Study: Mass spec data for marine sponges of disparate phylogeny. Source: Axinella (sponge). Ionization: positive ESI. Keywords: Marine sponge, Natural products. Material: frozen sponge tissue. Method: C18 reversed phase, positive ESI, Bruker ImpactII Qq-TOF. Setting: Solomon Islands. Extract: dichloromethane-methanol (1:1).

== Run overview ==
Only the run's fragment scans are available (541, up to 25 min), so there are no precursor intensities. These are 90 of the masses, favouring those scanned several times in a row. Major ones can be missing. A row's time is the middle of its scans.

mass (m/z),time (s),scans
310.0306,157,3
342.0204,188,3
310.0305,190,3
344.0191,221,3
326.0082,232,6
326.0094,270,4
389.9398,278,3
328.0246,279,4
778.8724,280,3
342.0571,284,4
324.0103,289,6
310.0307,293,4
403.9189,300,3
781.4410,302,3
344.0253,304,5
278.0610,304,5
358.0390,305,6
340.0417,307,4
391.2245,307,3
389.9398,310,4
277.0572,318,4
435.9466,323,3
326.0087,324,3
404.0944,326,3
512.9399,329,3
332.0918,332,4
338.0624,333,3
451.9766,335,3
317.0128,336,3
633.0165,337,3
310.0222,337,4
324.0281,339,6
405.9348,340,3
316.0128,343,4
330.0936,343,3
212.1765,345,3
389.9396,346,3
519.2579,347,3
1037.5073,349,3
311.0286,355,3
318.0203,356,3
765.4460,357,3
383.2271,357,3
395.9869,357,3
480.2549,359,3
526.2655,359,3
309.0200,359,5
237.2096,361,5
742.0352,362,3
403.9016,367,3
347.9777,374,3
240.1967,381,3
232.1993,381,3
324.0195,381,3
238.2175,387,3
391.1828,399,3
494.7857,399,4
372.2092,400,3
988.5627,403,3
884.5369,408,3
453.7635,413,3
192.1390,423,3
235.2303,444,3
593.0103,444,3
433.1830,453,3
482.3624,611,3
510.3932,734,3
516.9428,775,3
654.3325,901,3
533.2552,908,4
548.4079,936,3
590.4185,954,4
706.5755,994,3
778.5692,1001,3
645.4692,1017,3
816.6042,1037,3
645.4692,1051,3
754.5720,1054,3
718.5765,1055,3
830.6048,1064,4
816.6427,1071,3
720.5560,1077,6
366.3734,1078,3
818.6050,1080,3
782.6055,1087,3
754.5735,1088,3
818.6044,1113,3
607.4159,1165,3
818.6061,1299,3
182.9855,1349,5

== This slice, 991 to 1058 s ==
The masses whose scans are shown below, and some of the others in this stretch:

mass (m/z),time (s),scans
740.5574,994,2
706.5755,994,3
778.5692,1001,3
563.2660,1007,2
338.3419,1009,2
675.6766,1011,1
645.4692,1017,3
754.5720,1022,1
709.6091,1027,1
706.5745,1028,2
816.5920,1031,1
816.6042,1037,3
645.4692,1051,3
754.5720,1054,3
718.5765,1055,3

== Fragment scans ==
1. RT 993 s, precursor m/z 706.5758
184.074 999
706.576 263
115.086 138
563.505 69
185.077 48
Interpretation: Probably PC O-31:0, C39H80NO7P, as [M+H]+.
Annotated peaks: m/z 184.074 C5H15NO4P+; m/z 563.505 C36H67O4+; m/z 706.576 C39H81NO7P+ (precursor)

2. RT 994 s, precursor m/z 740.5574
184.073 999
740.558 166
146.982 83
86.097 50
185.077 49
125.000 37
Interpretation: Probably PC O-34:4, C42H78NO7P, as [M+H]+.
Annotated peaks: m/z 86.097 C5H12N+; m/z 184.073 C5H15NO4P+; m/z 740.558 C42H79NO7P+ (precursor)

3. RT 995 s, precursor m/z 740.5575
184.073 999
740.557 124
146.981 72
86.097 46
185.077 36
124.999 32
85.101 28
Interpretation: Probably PC O-34:4, C42H78NO7P, as [M+H]+.
Annotated peaks: m/z 86.097 C5H12N+; m/z 184.073 C5H15NO4P+; m/z 740.557 C42H79NO7P+ (precursor)

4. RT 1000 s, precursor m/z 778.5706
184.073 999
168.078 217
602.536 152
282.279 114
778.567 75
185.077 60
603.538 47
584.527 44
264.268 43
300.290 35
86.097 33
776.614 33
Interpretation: Tentative composition C43H82NNaO7P+. This ion alone may not settle the call.
Annotated peaks: m/z 264.268 C18H34N+; m/z 282.279 C18H36NO+; m/z 778.567 C43H82NNaO7P+ (precursor)

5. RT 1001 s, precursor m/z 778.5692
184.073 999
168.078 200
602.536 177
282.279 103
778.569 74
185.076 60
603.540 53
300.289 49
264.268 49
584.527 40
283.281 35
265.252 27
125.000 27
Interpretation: Tentative composition C43H82NNaO7P+. This ion alone may not settle the call.
Annotated peaks: m/z 264.268 C18H34N+; m/z 282.279 C18H36NO+; m/z 300.289 C18H38NO2+; m/z 778.569 C43H82NNaO7P+ (precursor)

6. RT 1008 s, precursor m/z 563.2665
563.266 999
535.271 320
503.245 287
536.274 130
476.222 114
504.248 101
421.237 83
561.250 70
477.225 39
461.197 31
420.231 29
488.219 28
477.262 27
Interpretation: Tentative composition C34H35N4O4+. Class: Tetrapyrroles and derivatives.
Annotated peaks: m/z 461.197 C29H25N4O2+; m/z 476.222 C32H30NO3+ loss of C2H5N3O; m/z 503.245 C32H31N4O2+ loss of C2H4O2; m/z 535.271 C33H35N4O3+ loss of CO; m/z 563.266 C34H35N4O4+ (precursor)
Chance of each structure for C34H34N4O4 [M+H]+: C=CC1=C(C)c2cc3[nH]c(cc4nc(cc5[nH]c(cc1n2)c(C)c5CCC(=O)O)C(CCOC=O)=C4C)c(C)c3C=C (0.20); something else (0.80)

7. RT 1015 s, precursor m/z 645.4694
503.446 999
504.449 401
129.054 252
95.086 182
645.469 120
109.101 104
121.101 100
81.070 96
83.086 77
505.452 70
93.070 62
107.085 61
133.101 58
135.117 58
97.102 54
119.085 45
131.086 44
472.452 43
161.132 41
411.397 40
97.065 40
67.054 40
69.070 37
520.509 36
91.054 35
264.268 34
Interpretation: Tentative composition C37H66NaO7+.
Annotated peaks: m/z 81.070 C6H9+; m/z 83.086 C6H11+; m/z 93.070 C7H9+; m/z 95.086 C7H11+; m/z 97.065 C6H9O+; m/z 97.102 C7H13+; m/z 107.085 C8H11+; m/z 109.101 C8H13+; m/z 119.085 C9H11+; m/z 121.101 C9H13+; m/z 129.054 C6H9O3+; m/z 131.086 C10H11+; m/z 133.101 C10H13+; m/z 135.117 C10H15+; m/z 161.132 C12H17+; m/z 645.469 C37H66NaO7+ (precursor)

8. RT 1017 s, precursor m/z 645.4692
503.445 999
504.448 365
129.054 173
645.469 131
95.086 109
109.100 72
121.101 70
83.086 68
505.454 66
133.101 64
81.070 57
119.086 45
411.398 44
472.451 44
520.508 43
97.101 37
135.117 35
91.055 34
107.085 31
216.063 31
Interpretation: Tentative composition C37H66NaO7+.
Annotated peaks: m/z 81.070 C6H9+; m/z 83.086 C6H11+; m/z 95.086 C7H11+; m/z 109.100 C8H13+; m/z 119.086 C9H11+; m/z 121.101 C9H13+; m/z 129.054 C6H9O3+; m/z 133.101 C10H13+; m/z 645.469 C37H66NaO7+ (precursor)

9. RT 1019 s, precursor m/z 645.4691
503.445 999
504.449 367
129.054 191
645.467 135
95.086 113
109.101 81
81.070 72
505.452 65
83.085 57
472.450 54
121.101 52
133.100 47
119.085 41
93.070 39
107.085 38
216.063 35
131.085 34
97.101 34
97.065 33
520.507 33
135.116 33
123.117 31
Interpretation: Tentative composition C37H66NaO7+.
Annotated peaks: m/z 81.070 C6H9+; m/z 83.085 C6H11+; m/z 95.086 C7H11+; m/z 109.101 C8H13+; m/z 121.101 C9H13+; m/z 129.054 C6H9O3+; m/z 645.467 C37H66NaO7+ (precursor)

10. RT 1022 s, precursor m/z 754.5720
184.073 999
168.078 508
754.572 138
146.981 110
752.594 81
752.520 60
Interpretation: Tentative composition C43H81NO7P+.
Annotated peaks: m/z 168.078 C5H15NO3P+; m/z 184.073 C5H15NO4P+; m/z 754.572 C43H81NO7P+ (precursor)

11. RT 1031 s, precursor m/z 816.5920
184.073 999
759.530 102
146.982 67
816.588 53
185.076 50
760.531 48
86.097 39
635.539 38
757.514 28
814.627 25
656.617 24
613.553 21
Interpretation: Tentative composition C46H84NNaO7P+.
Annotated peaks: m/z 146.982 C2H5NaO4P+; m/z 759.530 C43H77NaO7P+ loss of C3H7N; m/z 816.588 C46H84NNaO7P+ (precursor)

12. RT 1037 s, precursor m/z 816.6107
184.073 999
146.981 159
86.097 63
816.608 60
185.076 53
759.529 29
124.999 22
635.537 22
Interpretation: Tentative composition C45H87NO9P+.
Annotated peaks: m/z 86.097 C5H12N+; m/z 184.073 C5H15NO4P+; m/z 816.608 C45H87NO9P+ (precursor)

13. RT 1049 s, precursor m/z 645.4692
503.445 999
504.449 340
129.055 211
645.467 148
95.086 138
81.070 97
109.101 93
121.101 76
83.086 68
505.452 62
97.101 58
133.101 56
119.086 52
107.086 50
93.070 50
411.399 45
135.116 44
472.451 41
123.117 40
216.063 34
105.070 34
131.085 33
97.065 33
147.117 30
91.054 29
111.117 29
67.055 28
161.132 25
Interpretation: Tentative composition C37H66NaO7+.
Annotated peaks: m/z 81.070 C6H9+; m/z 83.086 C6H11+; m/z 93.070 C7H9+; m/z 95.086 C7H11+; m/z 97.101 C7H13+; m/z 107.086 C8H11+; m/z 109.101 C8H13+; m/z 119.086 C9H11+; m/z 121.101 C9H13+; m/z 129.055 C6H9O3+; m/z 133.101 C10H13+; m/z 135.116 C10H15+; m/z 645.467 C37H66NaO7+ (precursor)

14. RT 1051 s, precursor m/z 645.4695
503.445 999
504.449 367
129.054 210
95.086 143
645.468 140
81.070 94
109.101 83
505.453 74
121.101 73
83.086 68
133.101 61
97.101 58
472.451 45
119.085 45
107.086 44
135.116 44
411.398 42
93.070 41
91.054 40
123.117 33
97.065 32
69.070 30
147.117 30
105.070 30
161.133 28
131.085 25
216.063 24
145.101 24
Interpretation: Tentative composition C37H66NaO7+.
Annotated peaks: m/z 81.070 C6H9+; m/z 83.086 C6H11+; m/z 93.070 C7H9+; m/z 95.086 C7H11+; m/z 97.101 C7H13+; m/z 107.086 C8H11+; m/z 109.101 C8H13+; m/z 119.085 C9H11+; m/z 121.101 C9H13+; m/z 129.054 C6H9O3+; m/z 133.101 C10H13+; m/z 135.116 C10H15+; m/z 645.468 C37H66NaO7+ (precursor)

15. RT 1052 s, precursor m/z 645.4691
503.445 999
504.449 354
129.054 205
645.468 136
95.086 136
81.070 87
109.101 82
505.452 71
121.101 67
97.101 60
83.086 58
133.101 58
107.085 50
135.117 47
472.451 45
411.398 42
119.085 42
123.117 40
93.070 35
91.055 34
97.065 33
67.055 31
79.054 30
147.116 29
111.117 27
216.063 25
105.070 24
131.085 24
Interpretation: Tentative composition C37H66NaO7+.
Annotated peaks: m/z 81.070 C6H9+; m/z 83.086 C6H11+; m/z 95.086 C7H11+; m/z 97.101 C7H13+; m/z 107.085 C8H11+; m/z 109.101 C8H13+; m/z 119.085 C9H11+; m/z 121.101 C9H13+; m/z 123.117 C9H15+; m/z 129.054 C6H9O3+; m/z 133.101 C10H13+; m/z 135.117 C10H15+; m/z 645.468 C37H66NaO7+ (precursor)

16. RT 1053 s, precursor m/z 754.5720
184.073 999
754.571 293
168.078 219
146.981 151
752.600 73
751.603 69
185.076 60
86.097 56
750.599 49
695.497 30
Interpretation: Tentative composition C43H81NO7P+.
Annotated peaks: m/z 86.097 C5H12N+; m/z 168.078 C5H15NO3P+; m/z 184.073 C5H15NO4P+; m/z 754.571 C43H81NO7P+ (precursor)

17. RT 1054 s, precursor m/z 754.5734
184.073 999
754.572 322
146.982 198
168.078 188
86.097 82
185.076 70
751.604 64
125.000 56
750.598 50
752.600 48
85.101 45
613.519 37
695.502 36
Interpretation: Tentative composition C43H81NO7P+.
Annotated peaks: m/z 85.101 C6H13+; m/z 86.097 C5H12N+; m/z 125.000 C2H6O4P+; m/z 168.078 C5H15NO3P+; m/z 184.073 C5H15NO4P+; m/z 754.572 C43H81NO7P+ (precursor)

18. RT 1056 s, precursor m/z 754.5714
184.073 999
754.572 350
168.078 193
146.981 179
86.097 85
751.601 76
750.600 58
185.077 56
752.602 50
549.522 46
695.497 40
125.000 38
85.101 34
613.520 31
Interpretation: Tentative composition C43H81NO7P+.
Annotated peaks: m/z 86.097 C5H12N+; m/z 168.078 C5H15NO3P+; m/z 184.073 C5H15NO4P+; m/z 549.522 C36H69O3+; m/z 754.572 C43H81NO7P+ (precursor)

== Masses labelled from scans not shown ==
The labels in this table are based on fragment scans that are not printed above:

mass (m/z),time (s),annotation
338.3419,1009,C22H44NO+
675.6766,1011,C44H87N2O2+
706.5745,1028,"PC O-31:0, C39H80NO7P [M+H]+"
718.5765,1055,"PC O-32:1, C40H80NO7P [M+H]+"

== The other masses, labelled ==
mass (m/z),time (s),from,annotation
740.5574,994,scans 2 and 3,"likely PC O-34:4, C42H78NO7P [M+H]+"
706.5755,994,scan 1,"likely PC O-31:0, C39H80NO7P [M+H]+"
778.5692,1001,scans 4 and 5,tentatively C43H82NNaO7P+
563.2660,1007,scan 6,tentatively C34H35N4O4+
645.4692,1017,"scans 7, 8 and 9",tentatively C37H66NaO7+
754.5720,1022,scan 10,tentatively C43H81NO7P+
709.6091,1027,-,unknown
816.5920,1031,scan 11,tentatively C46H84NNaO7P+
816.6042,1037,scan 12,tentatively C45H87NO9P+
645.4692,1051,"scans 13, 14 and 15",tentatively C37H66NaO7+
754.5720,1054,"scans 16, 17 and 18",tentatively C43H81NO7P+